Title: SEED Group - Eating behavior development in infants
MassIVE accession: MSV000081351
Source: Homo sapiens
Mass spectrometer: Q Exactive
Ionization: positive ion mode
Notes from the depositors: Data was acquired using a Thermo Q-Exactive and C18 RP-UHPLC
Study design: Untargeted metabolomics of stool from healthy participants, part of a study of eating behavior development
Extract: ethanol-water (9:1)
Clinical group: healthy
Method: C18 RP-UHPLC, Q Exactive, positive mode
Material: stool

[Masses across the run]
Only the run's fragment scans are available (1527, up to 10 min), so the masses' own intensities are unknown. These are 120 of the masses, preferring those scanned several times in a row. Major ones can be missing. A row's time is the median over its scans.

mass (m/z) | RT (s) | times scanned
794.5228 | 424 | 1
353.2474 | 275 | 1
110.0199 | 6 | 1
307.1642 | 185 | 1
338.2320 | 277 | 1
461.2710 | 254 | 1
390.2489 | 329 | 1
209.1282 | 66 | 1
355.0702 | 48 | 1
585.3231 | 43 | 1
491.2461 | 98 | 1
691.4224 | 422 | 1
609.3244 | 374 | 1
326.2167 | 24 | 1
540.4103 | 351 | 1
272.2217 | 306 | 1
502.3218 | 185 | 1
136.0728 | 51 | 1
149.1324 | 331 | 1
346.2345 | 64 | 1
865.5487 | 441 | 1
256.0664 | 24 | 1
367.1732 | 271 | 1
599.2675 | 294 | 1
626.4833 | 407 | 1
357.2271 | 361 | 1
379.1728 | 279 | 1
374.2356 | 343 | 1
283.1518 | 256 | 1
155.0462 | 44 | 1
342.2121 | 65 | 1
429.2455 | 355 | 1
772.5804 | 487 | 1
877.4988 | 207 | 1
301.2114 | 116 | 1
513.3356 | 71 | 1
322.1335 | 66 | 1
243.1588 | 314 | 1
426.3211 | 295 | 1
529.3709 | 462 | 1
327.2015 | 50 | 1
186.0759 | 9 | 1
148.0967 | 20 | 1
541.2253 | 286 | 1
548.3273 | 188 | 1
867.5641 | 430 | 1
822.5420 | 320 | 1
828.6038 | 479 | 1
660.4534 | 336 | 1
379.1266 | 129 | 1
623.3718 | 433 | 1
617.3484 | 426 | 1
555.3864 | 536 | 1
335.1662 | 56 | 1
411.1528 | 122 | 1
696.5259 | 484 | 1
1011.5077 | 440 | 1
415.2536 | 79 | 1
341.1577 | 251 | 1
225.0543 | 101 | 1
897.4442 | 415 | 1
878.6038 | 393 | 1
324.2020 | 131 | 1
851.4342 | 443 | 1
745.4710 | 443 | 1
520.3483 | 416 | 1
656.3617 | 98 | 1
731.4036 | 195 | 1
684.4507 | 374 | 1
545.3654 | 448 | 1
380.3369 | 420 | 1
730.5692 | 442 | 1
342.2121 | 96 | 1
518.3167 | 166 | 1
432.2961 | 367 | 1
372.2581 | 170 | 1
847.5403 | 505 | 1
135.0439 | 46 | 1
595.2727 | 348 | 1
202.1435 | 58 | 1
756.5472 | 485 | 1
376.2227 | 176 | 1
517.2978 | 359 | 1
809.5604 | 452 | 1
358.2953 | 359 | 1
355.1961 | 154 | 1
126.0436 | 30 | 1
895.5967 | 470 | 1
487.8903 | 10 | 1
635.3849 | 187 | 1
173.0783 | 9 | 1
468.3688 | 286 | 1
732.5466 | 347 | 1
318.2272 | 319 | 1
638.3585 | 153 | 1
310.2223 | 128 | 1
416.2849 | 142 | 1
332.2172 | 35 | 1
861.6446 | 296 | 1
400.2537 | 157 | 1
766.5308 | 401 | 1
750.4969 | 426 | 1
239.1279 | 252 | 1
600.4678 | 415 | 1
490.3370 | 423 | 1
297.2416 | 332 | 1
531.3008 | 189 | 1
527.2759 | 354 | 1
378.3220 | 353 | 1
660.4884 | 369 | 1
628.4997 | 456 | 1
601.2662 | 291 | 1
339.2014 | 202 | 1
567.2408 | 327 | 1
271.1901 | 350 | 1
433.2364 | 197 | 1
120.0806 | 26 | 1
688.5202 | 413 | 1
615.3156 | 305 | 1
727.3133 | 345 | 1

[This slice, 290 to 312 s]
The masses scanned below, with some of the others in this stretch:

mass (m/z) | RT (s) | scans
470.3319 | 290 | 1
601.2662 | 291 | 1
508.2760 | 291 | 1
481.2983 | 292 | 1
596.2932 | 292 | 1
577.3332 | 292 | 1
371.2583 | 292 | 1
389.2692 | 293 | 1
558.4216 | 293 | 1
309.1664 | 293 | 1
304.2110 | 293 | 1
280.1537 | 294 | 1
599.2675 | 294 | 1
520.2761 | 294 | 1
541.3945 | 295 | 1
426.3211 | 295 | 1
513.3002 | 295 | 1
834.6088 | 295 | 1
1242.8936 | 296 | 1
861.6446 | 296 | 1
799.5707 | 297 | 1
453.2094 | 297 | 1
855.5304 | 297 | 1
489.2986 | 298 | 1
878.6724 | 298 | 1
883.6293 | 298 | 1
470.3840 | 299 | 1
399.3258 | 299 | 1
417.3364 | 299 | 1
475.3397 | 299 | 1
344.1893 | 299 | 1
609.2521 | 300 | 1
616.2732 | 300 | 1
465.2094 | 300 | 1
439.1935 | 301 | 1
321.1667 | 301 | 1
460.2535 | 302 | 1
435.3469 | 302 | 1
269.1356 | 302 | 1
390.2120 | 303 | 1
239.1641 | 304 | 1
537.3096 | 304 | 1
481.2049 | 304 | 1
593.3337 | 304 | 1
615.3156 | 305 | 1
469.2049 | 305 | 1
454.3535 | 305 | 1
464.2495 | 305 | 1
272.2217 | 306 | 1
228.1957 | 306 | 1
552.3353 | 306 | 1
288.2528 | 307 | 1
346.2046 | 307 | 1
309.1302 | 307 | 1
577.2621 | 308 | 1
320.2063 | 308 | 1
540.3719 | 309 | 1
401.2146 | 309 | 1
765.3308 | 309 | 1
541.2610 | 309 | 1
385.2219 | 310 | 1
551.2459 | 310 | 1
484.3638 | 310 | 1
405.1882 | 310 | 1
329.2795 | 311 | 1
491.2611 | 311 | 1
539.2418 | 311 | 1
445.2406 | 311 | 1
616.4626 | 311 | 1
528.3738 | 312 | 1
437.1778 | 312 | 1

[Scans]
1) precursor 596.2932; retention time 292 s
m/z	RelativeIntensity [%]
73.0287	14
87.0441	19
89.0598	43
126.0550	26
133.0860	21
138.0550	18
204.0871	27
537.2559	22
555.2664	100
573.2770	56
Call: By mass alone: 138.0550 C7H8NO2+, 126.0550 C6H8NO2+, 89.0598 C4H9O2+, 87.0441 C4H7O2+, 73.0287 C3H5O2+. Possible markers: 89.0598 (polyethylene glycol unit).

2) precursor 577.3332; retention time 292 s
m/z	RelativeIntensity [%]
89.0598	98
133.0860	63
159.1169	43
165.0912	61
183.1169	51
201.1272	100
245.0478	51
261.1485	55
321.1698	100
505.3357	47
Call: Ion formula probably C30H50NaO9+.
Peaks:
89.0598 = C4H9O2+
159.1169 = C12H15+
165.0912 = C10H13O2+
183.1169 = C14H15+
201.1272 = C14H17O+
261.1485 = C16H21O3+
321.1698 = C18H25O5+

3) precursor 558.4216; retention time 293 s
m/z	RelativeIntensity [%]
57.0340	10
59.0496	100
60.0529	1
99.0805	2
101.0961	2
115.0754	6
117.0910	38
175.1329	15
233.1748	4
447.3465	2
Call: [M+NH4]+ of C27H56O10: PPG (9), CC(O)COC(C)COC(C)COC(C)COC(C)COC(C)COC(C)COC(C)COC(C)CO.
Possible structures for C27H56O10 [M+NH4]+ (probability):
PPG (9), CC(O)COC(C)COC(C)COC(C)COC(C)COC(C)COC(C)COC(C)COC(C)CO (0.97)
other (0.03)
Peaks:
57.0340 = C3H5O+
59.0496 = C3H7O+
115.0754 = C6H11O2+
117.0910 = C6H13O2+
175.1329 = C9H19O3+
233.1748 = C12H25O4+

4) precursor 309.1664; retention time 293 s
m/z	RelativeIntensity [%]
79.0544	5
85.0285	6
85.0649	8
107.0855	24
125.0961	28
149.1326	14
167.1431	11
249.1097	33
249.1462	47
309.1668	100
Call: Ion formula probably C15H26NaO5+. This scan alone may not settle the call.
Peaks:
79.0544 = C6H7+
85.0285 = C4H5O2+
85.0649 = C5H9O+
107.0855 = C8H11+
125.0961 = C8H13O+
149.1326 = C11H17+
167.1431 = C11H19O+
249.1097 = C12H18NaO4+ (C3H8O lost)
249.1462 = C13H22NaO3+ (C2H4O2 lost)
309.1668 = C15H26NaO5+ precursor

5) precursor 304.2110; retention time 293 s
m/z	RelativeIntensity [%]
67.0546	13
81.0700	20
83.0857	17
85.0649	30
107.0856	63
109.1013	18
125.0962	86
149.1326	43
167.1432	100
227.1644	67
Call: Likely formula C15H26O5 ([M+NH4]+, ion C15H30NO5+).
Peaks:
67.0546 = C5H7+
81.0700 = C6H9+
83.0857 = C6H11+
85.0649 = C5H9O+
107.0856 = C8H11+
109.1013 = C8H13+
125.0962 = C8H13O+
149.1326 = C11H17+
167.1432 = C11H19O+
227.1644 = C13H23O3+ (C2H7NO2 lost)

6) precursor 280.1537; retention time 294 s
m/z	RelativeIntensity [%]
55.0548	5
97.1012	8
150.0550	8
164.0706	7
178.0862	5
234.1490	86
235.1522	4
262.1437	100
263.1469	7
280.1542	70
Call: The ion is C15H22NO4+.
Peaks:
55.0548 = C4H7+
97.1012 = C7H13+
150.0550 = C8H8NO2+
164.0706 = C9H10NO2+
178.0862 = C10H12NO2+
234.1490 = C14H20NO2+ (CH2O2 lost)
262.1437 = C15H20NO3+ (H2O lost)
280.1542 = C15H22NO4+ precursor

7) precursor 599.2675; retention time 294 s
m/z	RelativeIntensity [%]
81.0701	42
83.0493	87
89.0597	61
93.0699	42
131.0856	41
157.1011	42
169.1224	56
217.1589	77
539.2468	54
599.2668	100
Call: Losses from the precursor: C2H4O2 to 539.2468. By mass alone: 169.1224 C10H17O2+, 157.1011 C12H13+, 131.0856 C10H11+, 93.0699 C7H9+, 89.0597 C4H9O2+, 83.0493 C5H7O+, 81.0701 C6H9+. Possible markers: 89.0597 (polyethylene glycol unit).

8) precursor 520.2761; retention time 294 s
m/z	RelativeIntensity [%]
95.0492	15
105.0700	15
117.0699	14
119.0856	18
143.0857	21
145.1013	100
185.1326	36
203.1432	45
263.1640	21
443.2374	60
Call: Ion formula probably C24H42NO11+. This scan alone may not settle the call.
Peaks:
95.0492 = C6H7O+
105.0700 = C8H9+
117.0699 = C9H9+
119.0856 = C9H11+
143.0857 = C11H11+
145.1013 = C11H13+
185.1326 = C14H17+
203.1432 = C14H19O+
263.1640 = C16H23O3+

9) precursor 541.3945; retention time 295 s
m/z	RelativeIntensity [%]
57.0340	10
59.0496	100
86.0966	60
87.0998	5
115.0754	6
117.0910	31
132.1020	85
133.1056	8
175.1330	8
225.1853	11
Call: Elutes with scan 3, and the two masses fit one molecule, C27H56O10, as [M+NH4]+ there and [M+H]+ here. From this scan alone: By mass alone: 132.1020 C6H14NO2+, 117.0910 C6H13O2+, 115.0754 C6H11O2+, 86.0966 C5H12N+, 59.0496 C3H7O+, 57.0340 C3H5O+. Possible markers: 86.0966 (leucine or isoleucine immonium).

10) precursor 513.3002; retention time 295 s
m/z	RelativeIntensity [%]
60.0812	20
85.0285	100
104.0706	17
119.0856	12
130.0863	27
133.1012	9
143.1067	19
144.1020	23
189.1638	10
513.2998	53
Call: By mass alone: 144.1020 C7H14NO2+, 143.1067 C8H15O2+, 130.0863 C6H12NO2+, 119.0856 C9H11+, 104.0706 C4H10NO2+, 85.0285 C4H5O2+, 60.0812 C3H10N+. Possible markers: 85.0285 (the acylcarnitine marker). Candidate ion formulas, none certain: C22H45N2O11+, score 0.18.

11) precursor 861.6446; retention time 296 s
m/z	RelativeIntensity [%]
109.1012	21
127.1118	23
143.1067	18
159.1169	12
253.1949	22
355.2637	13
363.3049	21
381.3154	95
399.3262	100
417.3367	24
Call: By mass alone: 159.1169 C12H15+, 143.1067 C8H15O2+, 127.1118 C8H15O+, 109.1012 C8H13+.

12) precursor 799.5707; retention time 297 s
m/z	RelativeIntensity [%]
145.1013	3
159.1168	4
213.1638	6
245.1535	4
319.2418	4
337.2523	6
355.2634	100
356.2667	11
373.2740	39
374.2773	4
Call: The ion is C48H79O9+. This ion alone may not settle the call.
Peaks:
213.1638 = C16H21+
245.1535 = C16H21O2+
319.2418 = C24H31+
337.2523 = C24H33O+
355.2634 = C24H35O2+
373.2740 = C24H37O3+

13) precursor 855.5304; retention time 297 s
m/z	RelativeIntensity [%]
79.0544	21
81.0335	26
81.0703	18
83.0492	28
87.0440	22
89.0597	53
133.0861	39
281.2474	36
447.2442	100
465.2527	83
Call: By mass alone: 89.0597 C4H9O2+, 87.0440 C4H7O2+, 83.0492 C5H7O+, 81.0703 C6H9+, 81.0335 C5H5O+, 79.0544 C6H7+. Possible markers: 89.0597 (polyethylene glycol unit).

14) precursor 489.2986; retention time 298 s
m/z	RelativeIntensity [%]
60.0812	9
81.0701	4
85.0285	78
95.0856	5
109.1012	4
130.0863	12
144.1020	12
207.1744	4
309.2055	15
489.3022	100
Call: By mass alone: 144.1020 C7H14NO2+, 130.0863 C6H12NO2+, 95.0856 C7H11+, 85.0285 C4H5O2+, 81.0701 C6H9+, 60.0812 C3H10N+. Possible markers: 85.0285 (the acylcarnitine marker). Candidate ion formulas, none certain: C24H45N2O6S+, score 0.32.

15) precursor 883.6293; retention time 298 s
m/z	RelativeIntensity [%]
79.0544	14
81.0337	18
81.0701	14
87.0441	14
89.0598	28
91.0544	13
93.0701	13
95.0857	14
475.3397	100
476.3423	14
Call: By mass alone: 95.0857 C7H11+, 93.0701 C7H9+, 91.0544 C7H7+, 89.0598 C4H9O2+, 87.0441 C4H7O2+, 81.0701 C6H9+, 81.0337 C5H5O+, 79.0544 C6H7+. Possible markers: 89.0598 (polyethylene glycol unit).

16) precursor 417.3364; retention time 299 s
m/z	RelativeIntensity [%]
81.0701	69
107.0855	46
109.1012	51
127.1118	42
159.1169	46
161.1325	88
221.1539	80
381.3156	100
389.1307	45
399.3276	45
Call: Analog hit: 24-oxocholesterol (LMST01010133) | CC(C)C(=O)CCC(C)C1CCC2C3CC=C4CC(O)CCC4(C)C3CCC12C | [M+H-H2O]+ | delta +34.0055 | +H2O2. That gives C27H45O3+. The scaffold is a hypothesis.
Peaks:
81.0701 = C6H9+
107.0855 = C8H11+
109.1012 = C8H13+
127.1118 = C8H15O+
159.1169 = C12H15+
161.1325 = C12H17+
221.1539 = C14H21O2+
399.3276 = C27H43O2+ (H2O lost)

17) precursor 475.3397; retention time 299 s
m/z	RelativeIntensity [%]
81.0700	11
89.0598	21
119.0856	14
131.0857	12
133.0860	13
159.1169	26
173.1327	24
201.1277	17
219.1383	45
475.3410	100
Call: Likely formula C27H48O5 ([M+Na]+, ion C27H48NaO5+).
Peaks:
81.0700 = C6H9+
119.0856 = C9H11+
131.0857 = C10H11+
159.1169 = C12H15+
173.1327 = C13H17+
201.1277 = C14H17O+
219.1383 = C14H19O2+
475.3410 = C27H48NaO5+ precursor

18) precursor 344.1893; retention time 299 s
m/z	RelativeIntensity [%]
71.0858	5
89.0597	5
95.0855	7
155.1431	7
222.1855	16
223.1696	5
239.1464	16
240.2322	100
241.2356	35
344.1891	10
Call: Ion formula probably C17H30NO4S+. This scan alone may not settle the call.
Peaks:
71.0858 = C5H11+
95.0855 = C7H11+
155.1431 = C10H19O+
222.1855 = C14H24NO+
223.1696 = C14H23O2+
239.1464 = C14H23OS+
240.2322 = C15H30NO+
344.1891 = C17H30NO4S+ precursor

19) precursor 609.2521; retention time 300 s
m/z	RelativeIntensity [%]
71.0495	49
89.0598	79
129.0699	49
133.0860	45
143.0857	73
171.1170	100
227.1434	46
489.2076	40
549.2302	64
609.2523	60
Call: Likely formula C28H42O13 ([M+Na]+, ion C28H42NaO13+).
Peaks:
71.0495 = C4H7O+
89.0598 = C4H9O2+
129.0699 = C10H9+
143.0857 = C11H11+
171.1170 = C13H15+
227.1434 = C16H19O+
489.2076 = C24H34NaO9+
549.2302 = C26H38NaO11+ (C2H4O2 lost)
609.2523 = C28H42NaO13+ precursor

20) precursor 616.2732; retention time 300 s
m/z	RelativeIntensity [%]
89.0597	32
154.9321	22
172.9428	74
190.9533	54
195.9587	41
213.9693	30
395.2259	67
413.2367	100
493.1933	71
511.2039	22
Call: By mass alone: 89.0597 C4H9O2+. Possible markers: 89.0597 (polyethylene glycol unit).

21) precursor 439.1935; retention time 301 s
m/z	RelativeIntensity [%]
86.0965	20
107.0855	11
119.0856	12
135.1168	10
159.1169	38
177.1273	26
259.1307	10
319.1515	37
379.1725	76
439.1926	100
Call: Losses from the precursor: C2H4O2 to 379.1725, C6H12O6 to 259.1307. By mass alone: 159.1169 C12H15+, 135.1168 C10H15+, 119.0856 C9H11+, 107.0855 C8H11+, 86.0965 C5H12N+.

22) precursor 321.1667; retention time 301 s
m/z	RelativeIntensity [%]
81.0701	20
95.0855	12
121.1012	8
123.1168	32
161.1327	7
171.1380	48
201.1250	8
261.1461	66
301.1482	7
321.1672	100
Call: Likely formula C16H26O5 ([M+Na]+, ion C16H26NaO5+).
Peaks:
81.0701 = C6H9+
95.0855 = C7H11+
121.1012 = C9H13+
123.1168 = C9H15+
161.1327 = C12H17+
171.1380 = C10H19O2+
201.1250 = C12H18NaO+
261.1461 = C14H22NaO3+ (C2H4O2 lost)
321.1672 = C16H26NaO5+ precursor

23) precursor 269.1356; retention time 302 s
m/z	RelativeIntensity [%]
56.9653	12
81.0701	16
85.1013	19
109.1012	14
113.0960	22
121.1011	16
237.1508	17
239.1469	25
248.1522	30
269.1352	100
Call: Ion formula probably C12H22NaO5+. The call may need more than this one scan.
Peaks:
81.0701 = C6H9+
85.1013 = C6H13+
109.1012 = C8H13+
113.0960 = C7H13O+
121.1011 = C9H13+
269.1352 = C12H22NaO5+ precursor

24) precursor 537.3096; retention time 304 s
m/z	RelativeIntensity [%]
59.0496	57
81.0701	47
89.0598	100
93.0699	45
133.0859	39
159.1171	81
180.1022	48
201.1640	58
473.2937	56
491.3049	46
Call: Losses from the precursor: CH2O2 to 491.3049, CH2O2 + H2O to 473.2937. By mass alone: 159.1171 C12H15+, 93.0699 C7H9+, 89.0598 C4H9O2+, 81.0701 C6H9+, 59.0496 C3H7O+. Possible markers: 89.0598 (polyethylene glycol unit).

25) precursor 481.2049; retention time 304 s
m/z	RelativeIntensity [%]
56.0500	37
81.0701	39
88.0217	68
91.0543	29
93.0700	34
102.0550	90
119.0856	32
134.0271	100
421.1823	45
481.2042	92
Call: Likely formula C22H34O10 ([M+Na]+, ion C22H34NaO10+). This scan alone may not settle the call.
Peaks:
81.0701 = C6H9+
91.0543 = C7H7+
93.0700 = C7H9+
119.0856 = C9H11+
421.1823 = C20H30NaO8+ (C2H4O2 lost)
481.2042 = C22H34NaO10+ precursor

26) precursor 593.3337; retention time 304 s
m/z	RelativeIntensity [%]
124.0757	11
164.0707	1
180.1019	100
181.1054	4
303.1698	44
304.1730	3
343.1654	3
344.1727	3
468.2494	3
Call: Likely Urobilinogen, CCC1=C(C)C(Cc2[nH]c(Cc3[nH]c(CC4NC(=O)C(C)=C4CC)c(C)c3CCC(=O)O)c(CCC(=O)O)c2C)NC1=O (C33H44N4O6, [M+H]+).
Possible structures for C33H44N4O6 [M+H]+ (probability):
Urobilinogen, CCC1=C(C)C(Cc2[nH]c(Cc3[nH]c(CC4NC(=O)C(C)=C4CC)c(C)c3CCC(=O)O)c(CCC(=O)O)c2C)NC1=O (0.70)
CCC1=C(C)C(Cc2[nH]c(Cc3[nH]c(CC4NC(=O)C(CC)=C4C)c(C)c3CCC(=O)O)c(CCC(=O)O)c2C)NC1=O (0.06)
other (0.24)
Peaks:
124.0757 = C7H10NO+
180.1019 = C10H14NO2+
303.1698 = C17H23N2O3+

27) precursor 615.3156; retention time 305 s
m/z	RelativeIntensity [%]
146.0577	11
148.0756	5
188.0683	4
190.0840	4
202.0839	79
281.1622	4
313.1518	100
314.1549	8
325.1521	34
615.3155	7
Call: Elutes with scan 26, and together they fit one molecule, C33H44N4O6, as [M+H]+ there and [M+Na]+ here. Likely Urobilinogen, CCC1=C(C)C(Cc2[nH]c(Cc3[nH]c(CC4NC(=O)C(C)=C4CC)c(C)c3CCC(=O)O)c(CCC(=O)O)c2C)NC1=O (C33H44N4O6, [M+Na]+).
Possible structures for C33H44N4O6 [M+Na]+ (probability):
Urobilinogen, CCC1=C(C)C(Cc2[nH]c(Cc3[nH]c(CC4NC(=O)C(C)=C4CC)c(C)c3CCC(=O)O)c(CCC(=O)O)c2C)NC1=O (0.73)
CCC1=C(C)C(Cc2[nH]c(Cc3[nH]c(CC4NC(=O)C(CC)=C4C)c(C)c3CCC(=O)O)c(CCC(=O)O)c2C)NC1=O (0.08)
other (0.19)
Peaks:
146.0577 = C7H9NNaO+
148.0756 = C9H10NO+
190.0840 = C9H13NNaO2+
202.0839 = C10H13NNaO2+
615.3155 = C33H44N4NaO6+ precursor

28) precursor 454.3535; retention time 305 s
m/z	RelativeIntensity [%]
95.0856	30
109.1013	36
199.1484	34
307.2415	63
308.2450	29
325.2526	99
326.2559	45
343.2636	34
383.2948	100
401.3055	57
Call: Likely formula C26H44O5 ([M+NH4]+, ion C26H48NO5+).
Peaks:
95.0856 = C7H11+
109.1013 = C8H13+
199.1484 = C15H19+
307.2415 = C23H31+
325.2526 = C23H33O+
343.2636 = C23H35O2+
383.2948 = C26H39O2+
401.3055 = C26H41O3+ (2 H2O + NH3 lost)

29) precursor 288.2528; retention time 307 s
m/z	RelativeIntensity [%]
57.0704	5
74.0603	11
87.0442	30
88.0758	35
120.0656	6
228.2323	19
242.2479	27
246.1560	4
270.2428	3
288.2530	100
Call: Likely formula C16H33NO3 ([M+H]+, ion C16H34NO3+).
Possible structures for C16H33NO3 [M+H]+ (probability):
2-[dodecyl(2-hydroxyethyl)amino]acetic acid, CCCCCCCCCCCCN(CCO)CC(=O)O (0.25)
other (0.75)
Peaks:
57.0704 = C4H9+
74.0603 = C3H8NO+
87.0442 = C4H7O2+
88.0758 = C4H10NO+
120.0656 = C4H10NO3+
228.2323 = C14H30NO+ (C2H4O2 lost)
242.2479 = C15H32NO+ (CH2O2 lost)
270.2428 = C16H32NO2+ (H2O lost)
288.2530 = C16H34NO3+ precursor

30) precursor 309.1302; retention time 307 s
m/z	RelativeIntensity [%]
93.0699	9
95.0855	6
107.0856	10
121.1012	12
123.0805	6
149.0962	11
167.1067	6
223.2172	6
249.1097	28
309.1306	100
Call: Likely formula C14H22O6 ([M+Na]+, ion C14H22NaO6+).
Peaks:
93.0699 = C7H9+
95.0855 = C7H11+
107.0856 = C8H11+
121.1012 = C9H13+
123.0805 = C8H11O+
149.0962 = C10H13O+
167.1067 = C10H15O2+
249.1097 = C12H18NaO4+ (C2H4O2 lost)
309.1306 = C14H22NaO6+ precursor

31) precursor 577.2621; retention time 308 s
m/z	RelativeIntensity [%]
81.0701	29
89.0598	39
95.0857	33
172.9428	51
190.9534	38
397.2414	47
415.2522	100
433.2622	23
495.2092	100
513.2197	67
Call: Ion formula probably C26H37N6O9+. The call may need more than this one scan.
Peaks:
81.0701 = C6H9+
89.0598 = C4H9O2+
95.0857 = C7H11+
495.2092 = C22H31N4O9+ (C4H6N2 lost)
513.2197 = C25H31N5O7+•

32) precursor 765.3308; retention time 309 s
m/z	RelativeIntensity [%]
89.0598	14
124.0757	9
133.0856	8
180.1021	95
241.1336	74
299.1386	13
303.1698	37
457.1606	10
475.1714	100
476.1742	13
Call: By mass alone: 124.0757 C7H10NO+, 89.0598 C4H9O2+.

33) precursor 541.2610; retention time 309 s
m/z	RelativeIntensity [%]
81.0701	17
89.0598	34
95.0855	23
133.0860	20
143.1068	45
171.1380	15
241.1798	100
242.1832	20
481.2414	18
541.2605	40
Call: Ion formula probably C27H41O11+. This scan alone may not settle the call.
Peaks:
81.0701 = C6H9+
89.0598 = C4H9O2+
95.0855 = C7H11+
143.1068 = C8H15O2+
171.1380 = C10H19O2+
241.1798 = C14H25O3+
481.2414 = C25H37O9+ (C2H4O2 lost)
541.2605 = C27H41O11+ precursor

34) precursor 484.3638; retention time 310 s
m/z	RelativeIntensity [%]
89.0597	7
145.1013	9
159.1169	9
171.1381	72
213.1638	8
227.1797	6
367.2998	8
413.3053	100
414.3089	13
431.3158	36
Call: Likely formula C27H46O6 ([M+NH4]+, ion C27H50NO6+). Likely class: Steroids and steroid derivatives.
Possible structures for C27H46O6 [M+NH4]+ (probability):
CC(CCC(O)C(C)C(=O)O)C1CCC2C3C(O)CC4CC(O)CCC4(C)C3CC(O)C12C (0.12)
CC(CCCC(C)(O)C(=O)O)C1CCC2C3C(O)CC4CC(O)CCC4(C)C3CC(O)C12C (0.06)
CC(CCC(O)C(C)C1C(O)CC2C3C(O)CC4CC(O)CCC4(C)C3CCC21C)C(=O)O (0.03)
other (0.79)
Peaks:
145.1013 = C11H13+
159.1169 = C12H15+
171.1381 = C10H19O2+
213.1638 = C16H21+
227.1797 = C17H23+
367.2998 = C26H39O+
413.3053 = C27H41O3+
431.3158 = C27H43O4+ (2 H2O + NH3 lost)

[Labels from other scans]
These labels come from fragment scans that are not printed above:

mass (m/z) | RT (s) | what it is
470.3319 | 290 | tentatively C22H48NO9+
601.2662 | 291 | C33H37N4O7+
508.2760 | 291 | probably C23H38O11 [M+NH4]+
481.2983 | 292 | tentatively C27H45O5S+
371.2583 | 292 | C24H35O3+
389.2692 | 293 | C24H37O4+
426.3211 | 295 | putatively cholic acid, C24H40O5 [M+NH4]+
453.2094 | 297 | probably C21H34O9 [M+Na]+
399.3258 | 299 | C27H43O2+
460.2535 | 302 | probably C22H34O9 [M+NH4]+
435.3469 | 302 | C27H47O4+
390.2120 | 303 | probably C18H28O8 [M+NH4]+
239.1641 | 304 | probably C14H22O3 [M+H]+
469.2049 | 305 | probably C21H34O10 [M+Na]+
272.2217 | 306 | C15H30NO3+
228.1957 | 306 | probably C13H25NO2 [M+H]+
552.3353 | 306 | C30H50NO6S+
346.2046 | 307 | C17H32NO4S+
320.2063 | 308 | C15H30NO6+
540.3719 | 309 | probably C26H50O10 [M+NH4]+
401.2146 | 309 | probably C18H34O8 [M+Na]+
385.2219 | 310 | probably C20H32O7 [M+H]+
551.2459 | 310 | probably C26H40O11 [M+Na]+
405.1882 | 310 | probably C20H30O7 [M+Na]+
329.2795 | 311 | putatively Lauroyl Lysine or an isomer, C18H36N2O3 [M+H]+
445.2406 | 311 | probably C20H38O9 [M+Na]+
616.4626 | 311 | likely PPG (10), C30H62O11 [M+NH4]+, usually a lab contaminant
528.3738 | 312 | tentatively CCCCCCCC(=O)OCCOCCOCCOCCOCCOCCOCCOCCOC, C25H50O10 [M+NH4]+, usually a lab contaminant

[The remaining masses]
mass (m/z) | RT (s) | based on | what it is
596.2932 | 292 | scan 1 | unknown
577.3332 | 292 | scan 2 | tentatively C30H50NaO9+
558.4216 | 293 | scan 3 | PPG (9), C27H56O10 [M+NH4]+, usually a lab contaminant
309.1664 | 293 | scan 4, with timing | probably [M+Na]+ of the molecule that gives 304.2110 (C15H26O5)
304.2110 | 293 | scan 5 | probably C15H26O5 [M+NH4]+
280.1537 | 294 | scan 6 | C15H22NO4+
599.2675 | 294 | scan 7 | unknown
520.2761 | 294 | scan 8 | tentatively C24H42NO11+
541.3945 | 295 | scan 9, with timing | probably [M+H]+ of the molecule that gives 558.4216 (PPG (9)), usually a lab contaminant
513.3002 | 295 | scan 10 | unknown
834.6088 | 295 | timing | probably [2M+NH4]+ of the molecule that gives 426.3211 (putatively cholic acid)
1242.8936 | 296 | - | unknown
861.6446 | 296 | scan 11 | unknown
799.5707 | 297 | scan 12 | probably C48H79O9+
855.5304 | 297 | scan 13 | unknown
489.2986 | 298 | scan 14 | unknown
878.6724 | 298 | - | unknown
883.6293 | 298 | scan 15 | unknown
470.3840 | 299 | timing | probably [M+NH4]+ of the molecule that gives 475.3397 (C27H48O5)
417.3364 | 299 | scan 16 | C27H45O3+
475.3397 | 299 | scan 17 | probably C27H48O5 [M+Na]+
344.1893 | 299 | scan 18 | tentatively C17H30NO4S+
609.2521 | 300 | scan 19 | probably C28H42O13 [M+Na]+
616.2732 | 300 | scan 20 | unknown
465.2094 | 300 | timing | probably [M+Na]+ of the molecule that gives 460.2535 (C22H34O9)
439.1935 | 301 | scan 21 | unknown
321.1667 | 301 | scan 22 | probably C16H26O5 [M+Na]+
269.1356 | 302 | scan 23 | tentatively C12H22NaO5+
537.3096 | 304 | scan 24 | unknown
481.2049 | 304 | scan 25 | probably C22H34O10 [M+Na]+
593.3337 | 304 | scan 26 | likely Urobilinogen, C33H44N4O6 [M+H]+
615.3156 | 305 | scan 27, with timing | probably [M+Na]+ of the molecule that gives 593.3337 (likely Urobilinogen)
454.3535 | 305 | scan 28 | probably C26H44O5 [M+NH4]+
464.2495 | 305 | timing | probably [M+NH4]+ of the molecule that gives 469.2049 (C21H34O10)
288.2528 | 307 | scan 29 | probably C16H33NO3 [M+H]+
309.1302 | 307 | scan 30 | probably C14H22O6 [M+Na]+
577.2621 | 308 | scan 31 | tentatively C26H37N6O9+
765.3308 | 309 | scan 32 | unknown
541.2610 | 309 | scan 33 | tentatively C27H41O11+
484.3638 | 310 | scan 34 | probably C27H46O6 [M+NH4]+
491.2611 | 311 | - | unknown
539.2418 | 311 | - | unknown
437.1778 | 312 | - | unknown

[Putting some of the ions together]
- At 293 s, 2 masses probably come from one molecule, PPG (9) (C27H56O10), usually a lab contaminant: 558.4216 [M+NH4]+ and 541.3945 [M+H]+.
- At 293 s, 2 masses probably come from one molecule, C15H26O5: 304.2110 [M+NH4]+ and 309.1664 [M+Na]+.
- At 295 s, 2 masses probably come from one molecule, putatively cholic acid (C24H40O5): 426.3211 [M+NH4]+ and 834.6088 [2M+NH4]+.
- At 299 s, 2 masses probably come from one molecule, C27H48O5: 475.3397 [M+Na]+ and 470.3840 [M+NH4]+.
- At 302 s, 2 masses probably come from one molecule, C22H34O9: 460.2535 [M+NH4]+ and 465.2094 [M+Na]+.
- At 304 s, 2 masses probably come from one molecule, likely Urobilinogen (C33H44N4O6): 593.3337 [M+H]+ and 615.3156 [M+Na]+.
- At 305 s, 2 masses probably come from one molecule, C21H34O10: 469.2049 [M+Na]+ and 464.2495 [M+NH4]+.